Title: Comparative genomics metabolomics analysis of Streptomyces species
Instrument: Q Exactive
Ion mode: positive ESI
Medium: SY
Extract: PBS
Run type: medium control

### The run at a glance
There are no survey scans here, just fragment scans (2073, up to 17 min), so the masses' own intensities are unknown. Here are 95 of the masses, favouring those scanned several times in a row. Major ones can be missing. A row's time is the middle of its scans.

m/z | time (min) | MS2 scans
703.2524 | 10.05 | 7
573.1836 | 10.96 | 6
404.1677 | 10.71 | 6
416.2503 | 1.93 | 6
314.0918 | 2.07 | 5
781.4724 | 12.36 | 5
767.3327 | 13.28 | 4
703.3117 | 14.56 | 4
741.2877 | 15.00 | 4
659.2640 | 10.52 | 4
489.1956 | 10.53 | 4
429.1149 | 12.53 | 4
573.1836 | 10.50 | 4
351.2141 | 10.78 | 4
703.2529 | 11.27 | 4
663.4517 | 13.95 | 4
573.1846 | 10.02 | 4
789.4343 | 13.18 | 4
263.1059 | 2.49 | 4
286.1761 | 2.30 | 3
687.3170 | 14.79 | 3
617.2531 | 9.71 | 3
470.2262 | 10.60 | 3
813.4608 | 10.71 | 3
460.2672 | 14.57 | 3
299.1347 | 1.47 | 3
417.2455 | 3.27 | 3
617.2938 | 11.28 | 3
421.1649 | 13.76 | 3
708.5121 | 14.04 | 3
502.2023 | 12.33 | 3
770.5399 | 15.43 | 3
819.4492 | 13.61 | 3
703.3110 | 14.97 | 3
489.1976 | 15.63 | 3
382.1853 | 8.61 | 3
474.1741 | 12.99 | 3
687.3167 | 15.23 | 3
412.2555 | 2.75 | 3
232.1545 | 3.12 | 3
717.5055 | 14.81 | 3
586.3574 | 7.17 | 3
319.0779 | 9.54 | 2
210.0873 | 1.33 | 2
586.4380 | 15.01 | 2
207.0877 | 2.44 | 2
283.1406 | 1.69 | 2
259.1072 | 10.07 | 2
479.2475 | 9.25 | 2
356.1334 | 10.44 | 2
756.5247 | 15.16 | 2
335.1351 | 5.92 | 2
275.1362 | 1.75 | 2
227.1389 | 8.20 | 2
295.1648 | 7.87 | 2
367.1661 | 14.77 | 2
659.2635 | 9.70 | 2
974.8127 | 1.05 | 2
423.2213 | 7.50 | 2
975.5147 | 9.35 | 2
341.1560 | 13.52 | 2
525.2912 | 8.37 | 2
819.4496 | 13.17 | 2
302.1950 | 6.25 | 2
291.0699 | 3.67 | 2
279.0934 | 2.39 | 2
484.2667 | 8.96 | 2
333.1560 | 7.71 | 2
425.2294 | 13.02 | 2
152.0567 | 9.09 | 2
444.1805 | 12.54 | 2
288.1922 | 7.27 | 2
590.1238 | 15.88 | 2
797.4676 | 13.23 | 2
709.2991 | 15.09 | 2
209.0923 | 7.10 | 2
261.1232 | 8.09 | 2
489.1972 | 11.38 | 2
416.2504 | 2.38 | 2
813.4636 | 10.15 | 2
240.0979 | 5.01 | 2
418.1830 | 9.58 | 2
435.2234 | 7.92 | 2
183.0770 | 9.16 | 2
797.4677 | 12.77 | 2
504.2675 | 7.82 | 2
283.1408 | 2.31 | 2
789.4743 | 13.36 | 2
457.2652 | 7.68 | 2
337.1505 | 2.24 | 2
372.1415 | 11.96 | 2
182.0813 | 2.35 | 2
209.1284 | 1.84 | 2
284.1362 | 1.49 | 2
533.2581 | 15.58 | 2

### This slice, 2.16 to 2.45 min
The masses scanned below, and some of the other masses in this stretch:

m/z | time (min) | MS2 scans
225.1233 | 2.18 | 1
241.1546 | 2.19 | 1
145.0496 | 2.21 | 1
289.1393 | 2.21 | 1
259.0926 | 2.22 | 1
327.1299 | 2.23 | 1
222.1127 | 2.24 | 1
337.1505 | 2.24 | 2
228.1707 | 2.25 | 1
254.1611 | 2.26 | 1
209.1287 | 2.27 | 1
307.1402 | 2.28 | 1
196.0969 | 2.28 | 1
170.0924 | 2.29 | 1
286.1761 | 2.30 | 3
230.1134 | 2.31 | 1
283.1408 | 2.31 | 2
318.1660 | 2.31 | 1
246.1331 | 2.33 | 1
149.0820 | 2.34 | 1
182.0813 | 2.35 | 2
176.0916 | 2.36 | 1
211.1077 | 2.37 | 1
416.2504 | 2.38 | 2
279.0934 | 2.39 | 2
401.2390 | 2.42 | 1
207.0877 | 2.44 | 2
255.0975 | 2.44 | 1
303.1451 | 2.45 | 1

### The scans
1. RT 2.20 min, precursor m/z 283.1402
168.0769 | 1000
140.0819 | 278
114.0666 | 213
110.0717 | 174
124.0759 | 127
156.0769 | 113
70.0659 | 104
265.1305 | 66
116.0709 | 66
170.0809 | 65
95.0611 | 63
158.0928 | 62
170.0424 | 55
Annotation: C12H19N4O4+; most likely C12H18N4O4 as [M+H]+. No structure assigned.
Peak assignments:
  70.0659: C4H8N+
  95.0611: C5H7N2+
  110.0717: C5H8N3+
  114.0666: C4H8N3O+
  124.0759: C7H10NO+
  140.0819: C6H10N3O+
  156.0769: C6H10N3O2+
  158.0928: C6H12N3O2+
  168.0769: C7H10N3O2+
  265.1305: C12H17N4O3+ (loss of H2O)

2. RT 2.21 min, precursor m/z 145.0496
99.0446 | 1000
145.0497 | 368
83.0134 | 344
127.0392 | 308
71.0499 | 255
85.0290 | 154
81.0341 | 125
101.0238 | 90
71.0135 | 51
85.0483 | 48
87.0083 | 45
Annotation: Ion formula C6H9O4+; adduct and structure open.
Peak assignments:
  71.0135: C3H3O2+ (loss of C3H6O2)
  71.0499: C4H7O+ (loss of C2H2O3)
  81.0341: C5H5O+ (loss of CH2O2 + H2O)
  83.0134: C4H3O2+ (loss of C2H6O2)
  85.0290: C4H5O2+ (loss of C2H4O2)
  87.0083: C3H3O3+ (loss of C3H6O)
  99.0446: C5H7O2+ (loss of CH2O2)
  101.0238: C4H5O3+ (loss of C2H4O)
  127.0392: C6H7O3+ (loss of H2O)
  145.0497: C6H9O4+ (precursor)

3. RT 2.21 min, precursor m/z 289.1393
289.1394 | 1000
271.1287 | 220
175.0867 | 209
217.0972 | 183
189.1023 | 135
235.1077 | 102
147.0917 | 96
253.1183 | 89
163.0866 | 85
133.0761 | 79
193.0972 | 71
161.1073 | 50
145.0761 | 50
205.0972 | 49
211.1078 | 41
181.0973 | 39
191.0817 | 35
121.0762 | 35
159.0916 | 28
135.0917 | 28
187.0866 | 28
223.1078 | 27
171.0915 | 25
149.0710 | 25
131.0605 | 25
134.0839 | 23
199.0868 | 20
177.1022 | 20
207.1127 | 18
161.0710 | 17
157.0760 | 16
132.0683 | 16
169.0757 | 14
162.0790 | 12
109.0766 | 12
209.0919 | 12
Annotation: C12H21N2O6+; most likely C12H20N2O6 as [M+H]+. No structure assigned. Likely class: Diazines.
Possible structures for C12H20N2O6 [M+H]+ (probability):
  4-[6-(2,3,4-trihydroxybutyl)pyrazin-2-yl]butane-1,2,3-triol, OCC(O)C(O)Cc1cncc(CC(O)C(O)CO)n1 0.09
  4-[5-(2,3,4-trihydroxybutyl)pyrazin-2-yl]butane-1,2,3-triol, OCC(O)C(O)Cc1cnc(CC(O)C(O)CO)cn1 (in silico) 0.06
  other 0.85
Peak assignments:
  109.0766: C6H9N2+
  121.0762: C7H9N2+
  131.0605: C8H7N2+
  133.0761: C8H9N2+
  134.0839: C8H10N2+•
  135.0917: C8H11N2+
  145.0761: C9H9N2+
  147.0917: C9H11N2+
  149.0710: C8H9N2O+
  157.0760: C10H9N2+
  159.0916: C10H11N2+
  161.0710: C9H9N2O+
  161.1073: C10H13N2+
  163.0866: C9H11N2O+
  169.0757: C11H9N2+
  171.0915: C11H11N2+
  175.0867: C10H11N2O+
  177.1022: C10H13N2O+
  181.0973: C9H13N2O2+
  187.0866: C11H11N2O+
  189.1023: C11H13N2O+
  191.0817: C10H11N2O2+
  193.0972: C10H13N2O2+
  199.0868: C12H11N2O+
  205.0972: C11H13N2O2+
  207.1127: C11H15N2O2+
  209.0919: C10H13N2O3+
  211.1078: C10H15N2O3+ (loss of C2H6O3)
  217.0972: C12H13N2O2+
  223.1078: C11H15N2O3+
  235.1077: C12H15N2O3+ (loss of 3 H2O)
  253.1183: C12H17N2O4+ (loss of 2 H2O)
  271.1287: C12H19N2O5+ (loss of H2O)
  289.1394: C12H21N2O6+ (precursor)

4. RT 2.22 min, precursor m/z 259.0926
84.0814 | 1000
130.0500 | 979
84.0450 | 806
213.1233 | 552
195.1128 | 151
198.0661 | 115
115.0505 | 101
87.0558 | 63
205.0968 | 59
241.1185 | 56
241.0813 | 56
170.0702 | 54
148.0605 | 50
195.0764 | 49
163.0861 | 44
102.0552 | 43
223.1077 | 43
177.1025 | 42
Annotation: Best ion formula, uncertain: C10H15N2O6+. Likely class: Carboxylic acids and derivatives.
Peak assignments:
  84.0450: C4H6NO+
  84.0814: C5H10N+
  87.0558: C3H7N2O+
  102.0552: C4H8NO2+
  115.0505: C4H7N2O2+
  130.0500: C5H8NO3+
  148.0605: C5H10NO4+
  163.0861: C9H11N2O+ (loss of CH4O5)
  195.0764: C9H11N2O3+ (loss of CH2O2 + H2O)

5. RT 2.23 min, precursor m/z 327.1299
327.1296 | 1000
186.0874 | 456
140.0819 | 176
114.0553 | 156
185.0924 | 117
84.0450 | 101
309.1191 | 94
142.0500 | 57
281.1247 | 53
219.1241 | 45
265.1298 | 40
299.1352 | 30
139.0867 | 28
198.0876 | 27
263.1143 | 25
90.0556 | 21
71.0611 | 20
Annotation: Ion formula C13H19N4O6+; adduct and structure open.
Peak assignments:
  71.0611: C3H7N2+
  84.0450: C4H6NO+
  90.0556: C3H8NO2+
  114.0553: C5H8NO2+
  139.0867: C7H11N2O+
  140.0819: C6H10N3O+
  142.0500: C6H8NO3+
  185.0924: C8H13N2O3+
  186.0874: C7H12N3O3+
  198.0876: C8H12N3O3+
  263.1143: C12H15N4O3+ (loss of CH2O2 + H2O)
  265.1298: C12H17N4O3+ (loss of CH2O3)
  281.1247: C12H17N4O4+ (loss of CH2O2)
  299.1352: C12H19N4O5+ (loss of CO)
  309.1191: C13H17N4O5+ (loss of H2O)
  327.1296: C13H19N4O6+ (precursor)

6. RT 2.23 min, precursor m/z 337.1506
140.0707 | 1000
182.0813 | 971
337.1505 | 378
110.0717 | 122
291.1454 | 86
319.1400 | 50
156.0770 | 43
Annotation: C15H21N4O5+; most likely C15H20N4O5 as [M+H]+. No structure assigned.
Peak assignments:
  110.0717: C5H8N3+
  140.0707: C7H10NO2+
  156.0770: C6H10N3O2+
  182.0813: C9H12NO3+
  291.1454: C14H19N4O3+ (loss of CH2O2)
  319.1400: C15H19N4O4+ (loss of H2O)
  337.1505: C15H21N4O5+ (precursor)

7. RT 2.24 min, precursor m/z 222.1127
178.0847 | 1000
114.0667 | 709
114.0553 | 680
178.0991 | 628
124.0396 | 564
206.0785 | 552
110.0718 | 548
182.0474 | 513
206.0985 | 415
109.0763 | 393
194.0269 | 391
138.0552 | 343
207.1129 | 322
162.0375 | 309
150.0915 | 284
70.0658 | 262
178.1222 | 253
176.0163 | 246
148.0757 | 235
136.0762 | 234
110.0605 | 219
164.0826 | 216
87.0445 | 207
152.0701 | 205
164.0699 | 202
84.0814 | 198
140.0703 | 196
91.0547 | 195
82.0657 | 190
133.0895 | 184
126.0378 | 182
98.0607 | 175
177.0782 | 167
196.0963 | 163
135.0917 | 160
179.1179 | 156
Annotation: Best ion formula, uncertain: C12H16NO3+.
Peak assignments:
  70.0658: C4H8N+
  82.0657: C5H8N+
  84.0814: C5H10N+
  87.0445: C4H7O2+
  91.0547: C7H7+
  98.0607: C5H8NO+
  110.0605: C6H8NO+
  114.0553: C5H8NO2+
  124.0396: C6H6NO2+ (loss of C6H10O)
  133.0895: C9H11N+•
  136.0762: C8H10NO+ (loss of C4H6O2)
  138.0552: C7H8NO2+ (loss of C5H8O)
  140.0703: C7H10NO2+ (loss of C5H6O)
  148.0757: C9H10NO+ (loss of C3H6O2)
  150.0915: C9H12NO+ (loss of C3H4O2)
  152.0701: C8H10NO2+ (loss of C4H6O)
  164.0826: C10H12O2+•
  177.0782: C10H11NO2+•
  178.0991: C11H14O2+•
  178.1222: C11H16NO+ (loss of CO2)
  196.0963: C10H14NO3+ (loss of C2H2)

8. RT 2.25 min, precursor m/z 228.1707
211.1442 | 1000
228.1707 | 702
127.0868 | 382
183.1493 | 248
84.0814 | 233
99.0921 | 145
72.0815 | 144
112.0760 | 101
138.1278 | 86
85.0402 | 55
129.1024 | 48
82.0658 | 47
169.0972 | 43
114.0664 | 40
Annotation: Ion formula C11H22N3O2+; adduct and structure open. Likely class: Carboxylic acids and derivatives.
Possible structures for C11H21N3O2 [M+H]+ (probability):
  3-(4-aminobutyl)-6-propan-2-ylpiperazine-2,5-dione, CC(C)C1NC(=O)C(CCCCN)NC1=O (in silico) 0.10
  other 0.90
Peak assignments:
  72.0815: C4H10N+
  82.0658: C5H8N+
  84.0814: C5H10N+
  85.0402: C3H5N2O+
  99.0921: C5H11N2+
  112.0760: C6H10NO+
  114.0664: C4H8N3O+
  127.0868: C6H11N2O+
  129.1024: C6H13N2O+ (loss of C5H9NO)
  138.1278: C9H16N+ (loss of C2H6N2O2)
  169.0972: C8H13N2O2+ (loss of C3H9N)
  183.1493: C10H19N2O+ (loss of CH3NO)
  211.1442: C11H19N2O2+ (loss of NH3)
  228.1707: C11H22N3O2+ (precursor)

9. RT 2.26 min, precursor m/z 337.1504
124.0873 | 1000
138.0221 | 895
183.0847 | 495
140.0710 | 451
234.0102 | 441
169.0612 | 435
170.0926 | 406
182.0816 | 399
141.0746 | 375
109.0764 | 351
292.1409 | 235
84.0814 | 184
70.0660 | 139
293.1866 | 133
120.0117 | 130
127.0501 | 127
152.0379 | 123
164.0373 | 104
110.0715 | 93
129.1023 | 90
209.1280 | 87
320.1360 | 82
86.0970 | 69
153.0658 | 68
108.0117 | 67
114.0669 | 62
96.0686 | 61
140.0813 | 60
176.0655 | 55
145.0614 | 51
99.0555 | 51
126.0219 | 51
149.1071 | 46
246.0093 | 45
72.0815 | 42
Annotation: C15H21N4O5+; most likely C15H20N4O5 as [M+H]+. No structure assigned. A better scan would help confirm this.
Peak assignments:
  70.0660: C4H8N+
  72.0815: C4H10N+
  84.0814: C5H10N+
  86.0970: C5H12N+
  99.0555: C4H7N2O+
  109.0764: C6H9N2+
  110.0715: C5H8N3+
  114.0669: C4H8N3O+
  124.0873: C6H10N3+
  127.0501: C5H7N2O2+
  129.1023: C6H13N2O+
  140.0710: C7H10NO2+
  140.0813: C6H10N3O+
  145.0614: C5H9N2O3+
  149.1071: C9H13N2+
  153.0658: C7H9N2O2+
  169.0612: C7H9N2O3+
  170.0926: C7H12N3O2+
  182.0816: C9H12NO3+
  209.1280: C11H17N2O2+

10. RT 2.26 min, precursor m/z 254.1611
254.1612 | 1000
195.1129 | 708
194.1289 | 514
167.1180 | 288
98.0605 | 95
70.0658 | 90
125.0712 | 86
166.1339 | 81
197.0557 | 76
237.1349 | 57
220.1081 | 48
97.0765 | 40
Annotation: Ion formula C11H20N5O2+; adduct and structure open. Likely class: Carboxylic acids and derivatives.
Peak assignments:
  70.0658: C4H8N+
  97.0765: C5H9N2+
  98.0605: C5H8NO+
  125.0712: C6H9N2O+
  166.1339: C9H16N3+ (loss of C2H4N2O2)
  167.1180: C9H15N2O+ (loss of C2H5N3O)
  194.1289: C10H16N3O+ (loss of CH4N2O)
  195.1129: C10H15N2O2+ (loss of CH5N3)
  237.1349: C11H17N4O2+ (loss of NH3)
  254.1612: C11H20N5O2+ (precursor)

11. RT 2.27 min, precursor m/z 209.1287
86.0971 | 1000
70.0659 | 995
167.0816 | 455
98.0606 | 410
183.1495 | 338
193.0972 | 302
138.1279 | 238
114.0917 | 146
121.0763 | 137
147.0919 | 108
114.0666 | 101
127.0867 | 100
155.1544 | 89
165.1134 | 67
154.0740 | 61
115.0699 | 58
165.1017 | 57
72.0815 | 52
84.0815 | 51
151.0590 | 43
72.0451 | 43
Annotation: Ion formula C11H17N2O2+; adduct and structure open. Likely class: Carboxylic acids and derivatives.
Peak assignments:
  70.0659: C4H8N+
  72.0451: C3H6NO+
  72.0815: C4H10N+
  84.0815: C5H10N+
  86.0971: C5H12N+
  98.0606: C5H8NO+
  114.0917: C6H12NO+ (loss of C5H5NO)
  121.0763: C7H9N2+ (loss of C4H8O2)
  127.0867: C6H11N2O+ (loss of C5H6O)
  138.1279: C9H16N+ (loss of C2HNO2)
  147.0919: C9H11N2+ (loss of C2H6O2)
  165.1017: C9H13N2O+ (loss of C2H4O)
  167.0816: C8H11N2O2+ (loss of C3H6)
  193.0972: C10H13N2O2+ (loss of CH4)

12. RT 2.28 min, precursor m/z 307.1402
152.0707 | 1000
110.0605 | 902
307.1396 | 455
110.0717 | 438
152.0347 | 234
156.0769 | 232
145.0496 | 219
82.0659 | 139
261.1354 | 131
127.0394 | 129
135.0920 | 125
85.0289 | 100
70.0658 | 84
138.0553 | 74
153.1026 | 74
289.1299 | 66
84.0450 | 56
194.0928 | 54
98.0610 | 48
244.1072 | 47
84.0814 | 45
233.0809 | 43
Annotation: C14H19N4O4+; most likely C14H18N4O4 as [M+H]+. No structure assigned.
Peak assignments:
  70.0658: C4H8N+
  82.0659: C5H8N+
  84.0450: C4H6NO+
  84.0814: C5H10N+
  85.0289: C4H5O2+
  98.0610: C5H8NO+
  110.0605: C6H8NO+
  110.0717: C5H8N3+
  127.0394: C6H7O3+
  135.0920: C8H11N2+
  138.0553: C7H8NO2+
  145.0496: C6H9O4+
  152.0347: C7H6NO3+
  152.0707: C8H10NO2+
  153.1026: C8H13N2O+
  156.0769: C6H10N3O2+
  194.0928: C9H12N3O2+
  261.1354: C13H17N4O2+ (loss of CH2O2)
  289.1299: C14H17N4O3+ (loss of H2O)
  307.1396: C14H19N4O4+ (precursor)

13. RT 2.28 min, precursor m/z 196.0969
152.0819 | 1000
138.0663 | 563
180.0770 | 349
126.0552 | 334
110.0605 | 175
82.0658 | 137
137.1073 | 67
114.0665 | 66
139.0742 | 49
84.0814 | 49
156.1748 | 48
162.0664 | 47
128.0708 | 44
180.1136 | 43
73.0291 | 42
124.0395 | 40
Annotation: Best ion formula, uncertain: C10H14NO3+.

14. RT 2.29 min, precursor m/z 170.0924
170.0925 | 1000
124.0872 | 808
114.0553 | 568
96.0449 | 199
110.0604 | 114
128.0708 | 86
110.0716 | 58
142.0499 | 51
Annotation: Ion formula C7H12N3O2+; adduct and structure open.
Peak assignments:
  96.0449: C5H6NO+ (loss of C2H6N2O)
  110.0604: C6H8NO+ (loss of CH4N2O)
  110.0716: C5H8N3+ (loss of C2H4O2)
  114.0553: C5H8NO2+ (loss of C2H4N2)
  124.0872: C6H10N3+ (loss of CH2O2)
  128.0708: C6H10NO2+ (loss of CH2N2)
  170.0925: C7H12N3O2+ (precursor)

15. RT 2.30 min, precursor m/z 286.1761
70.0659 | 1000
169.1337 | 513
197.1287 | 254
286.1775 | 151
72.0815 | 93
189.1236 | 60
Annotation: [M+H]+ of C13H23N3O4; a weak lead is Pro-Val-Ala, CC(NC(=O)C(NC(=O)C1CCCN1)C(C)C)C(=O)O or something close to it. Likely class: Carboxylic acids and derivatives.
Peak assignments:
  70.0659: C4H8N+
  72.0815: C4H10N+
  169.1337: C9H17N2O+
  189.1236: C8H17N2O3+ (loss of C5H7NO)
  197.1287: C10H17N2O2+ (loss of C3H7NO2)
  286.1775: C13H24N3O4+ (precursor)

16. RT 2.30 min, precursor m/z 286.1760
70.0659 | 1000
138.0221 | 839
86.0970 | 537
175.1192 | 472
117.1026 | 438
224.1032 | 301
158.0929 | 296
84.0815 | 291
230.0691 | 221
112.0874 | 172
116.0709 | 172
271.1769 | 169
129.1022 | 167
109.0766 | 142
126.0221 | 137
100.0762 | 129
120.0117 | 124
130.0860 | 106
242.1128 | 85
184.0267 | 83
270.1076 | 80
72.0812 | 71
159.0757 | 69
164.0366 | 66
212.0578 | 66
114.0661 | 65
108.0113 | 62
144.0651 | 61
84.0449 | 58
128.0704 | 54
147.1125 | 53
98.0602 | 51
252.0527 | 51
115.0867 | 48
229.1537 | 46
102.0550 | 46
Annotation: C13H24N3O4+; most likely C13H23N3O4 as [M+H]+. No structure assigned. A better scan would help confirm this.
Peak assignments:
  70.0659: C4H8N+
  72.0812: C4H10N+
  84.0449: C4H6NO+
  84.0815: C5H10N+
  86.0970: C5H12N+
  98.0602: C5H8NO+
  100.0762: C5H10NO+
  102.0550: C4H8NO2+
  109.0766: C6H9N2+
  112.0874: C5H10N3+
  114.0661: C4H8N3O+
  115.0867: C5H11N2O+
  116.0709: C5H10NO2+
  117.1026: C5H13N2O+
  128.0704: C6H10NO2+
  129.1022: C6H13N2O+
  130.0860: C6H12NO2+
  144.0651: C6H10NO3+
  147.1125: C6H15N2O2+
  158.0929: C6H12N3O2+
  159.0757: C6H11N2O3+
  224.1032: C10H14N3O3+

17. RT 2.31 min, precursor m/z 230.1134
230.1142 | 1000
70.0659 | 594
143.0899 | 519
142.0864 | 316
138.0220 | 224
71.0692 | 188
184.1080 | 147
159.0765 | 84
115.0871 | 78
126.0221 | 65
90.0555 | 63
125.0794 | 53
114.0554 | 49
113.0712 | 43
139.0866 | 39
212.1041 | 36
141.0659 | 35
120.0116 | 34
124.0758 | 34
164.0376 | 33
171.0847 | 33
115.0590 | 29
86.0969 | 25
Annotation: Ion formula C9H16N3O4+; adduct and structure open. Likely class: Carboxylic acids and derivatives. A better scan would help confirm this.
Peak assignments:
  70.0659: C4H8N+
  86.0969: C5H12N+
  90.0555: C3H8NO2+
  113.0712: C5H9N2O+
  114.0554: C5H8NO2+
  115.0871: C5H11N2O+
  124.0758: C7H10NO+
  139.0866: C7H11N2O+ (loss of C2H5NO3)
  141.0659: C6H9N2O2+ (loss of C3H7NO2)
  142.0864: C7H12NO2+ (loss of C2H4N2O2)
  159.0765: C6H11N2O3+ (loss of C3H5NO)
  184.1080: C8H14N3O2+ (loss of CH2O2)
  212.1041: C9H14N3O3+ (loss of H2O)
  230.1142: C9H16N3O4+ (precursor)

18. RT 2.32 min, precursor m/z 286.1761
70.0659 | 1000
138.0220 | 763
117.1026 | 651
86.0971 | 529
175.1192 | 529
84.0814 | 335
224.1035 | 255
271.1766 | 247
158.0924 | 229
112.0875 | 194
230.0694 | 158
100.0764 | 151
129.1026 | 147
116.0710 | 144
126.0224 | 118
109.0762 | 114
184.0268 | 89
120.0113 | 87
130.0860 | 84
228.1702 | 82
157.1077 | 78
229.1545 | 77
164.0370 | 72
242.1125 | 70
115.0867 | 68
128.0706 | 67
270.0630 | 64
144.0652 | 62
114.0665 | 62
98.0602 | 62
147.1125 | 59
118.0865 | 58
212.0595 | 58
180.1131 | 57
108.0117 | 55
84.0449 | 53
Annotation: C13H24N3O4+; most likely C13H23N3O4 as [M+H]+. No structure assigned. A better scan would help confirm this.
Peak assignments:
  70.0659: C4H8N+
  84.0449: C4H6NO+
  84.0814: C5H10N+
  86.0971: C5H12N+
  98.0602: C5H8NO+
  100.0764: C5H10NO+
  109.0762: C6H9N2+
  112.0875: C5H10N3+
  114.0665: C4H8N3O+
  115.0867: C5H11N2O+
  116.0710: C5H10NO2+
  117.1026: C5H13N2O+
  118.0865: C5H12NO2+
  128.0706: C6H10NO2+
  129.1026: C6H13N2O+
  130.0860: C6H12NO2+
  144.0652: C6H10NO3+
  147.1125: C6H15N2O2+
  158.0924: C6H12N3O2+
  180.1131: C9H14N3O+
  224.1035: C10H14N3O3+
  228.1702: C11H22N3O2+ (loss of C2H2O2)
  229.1545: C11H21N2O3+ (loss of C2H3NO)

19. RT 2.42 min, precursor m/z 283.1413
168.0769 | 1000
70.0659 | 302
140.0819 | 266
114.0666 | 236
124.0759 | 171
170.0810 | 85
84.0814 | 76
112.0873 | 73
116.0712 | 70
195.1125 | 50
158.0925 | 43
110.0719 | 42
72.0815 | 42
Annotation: C12H19N4O4+; most likely C12H18N4O4 as [M+H]+. No structure assigned.
Peak assignments:
  70.0659: C4H8N+
  72.0815: C4H10N+
  84.0814: C5H10N+
  110.0719: C5H8N3+
  112.0873: C5H10N3+
  114.0666: C4H8N3O+
  124.0759: C7H10NO+
  140.0819: C6H10N3O+
  158.0925: C6H12N3O2+
  168.0769: C7H10N3O2+
  195.1125: C10H15N2O2+ (loss of C2H4N2O2)

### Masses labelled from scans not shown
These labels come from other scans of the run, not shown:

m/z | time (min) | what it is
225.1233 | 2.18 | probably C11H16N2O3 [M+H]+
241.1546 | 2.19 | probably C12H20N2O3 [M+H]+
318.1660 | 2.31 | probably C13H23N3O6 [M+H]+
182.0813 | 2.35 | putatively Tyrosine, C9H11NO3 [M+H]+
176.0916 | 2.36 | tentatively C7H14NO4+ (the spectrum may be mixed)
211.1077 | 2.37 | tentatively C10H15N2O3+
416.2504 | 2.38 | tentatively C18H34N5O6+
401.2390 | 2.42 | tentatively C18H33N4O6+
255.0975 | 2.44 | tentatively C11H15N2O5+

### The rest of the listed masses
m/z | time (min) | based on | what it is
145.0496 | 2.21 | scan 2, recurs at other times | C6H9O4+ (perhaps background, or a peak's tail)
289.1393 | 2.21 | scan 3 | probably C12H20N2O6 [M+H]+
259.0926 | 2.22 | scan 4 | tentatively C10H15N2O6+
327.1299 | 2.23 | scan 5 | C13H19N4O6+
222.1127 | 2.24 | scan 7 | tentatively C12H16NO3+
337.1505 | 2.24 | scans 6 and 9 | probably C15H20N4O5 [M+H]+
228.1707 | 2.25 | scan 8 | C11H22N3O2+
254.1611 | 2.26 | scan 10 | C11H20N5O2+
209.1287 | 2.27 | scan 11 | C11H17N2O2+
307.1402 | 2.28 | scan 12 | probably C14H18N4O4 [M+H]+
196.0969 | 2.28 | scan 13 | tentatively C10H14NO3+
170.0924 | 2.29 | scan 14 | C7H12N3O2+
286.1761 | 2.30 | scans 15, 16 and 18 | tentatively Pro-Val-Ala or an isomer, C13H23N3O4 [M+H]+
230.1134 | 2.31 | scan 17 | probably C9H16N3O4+
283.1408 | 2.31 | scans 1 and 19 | probably C12H18N4O4 [M+H]+
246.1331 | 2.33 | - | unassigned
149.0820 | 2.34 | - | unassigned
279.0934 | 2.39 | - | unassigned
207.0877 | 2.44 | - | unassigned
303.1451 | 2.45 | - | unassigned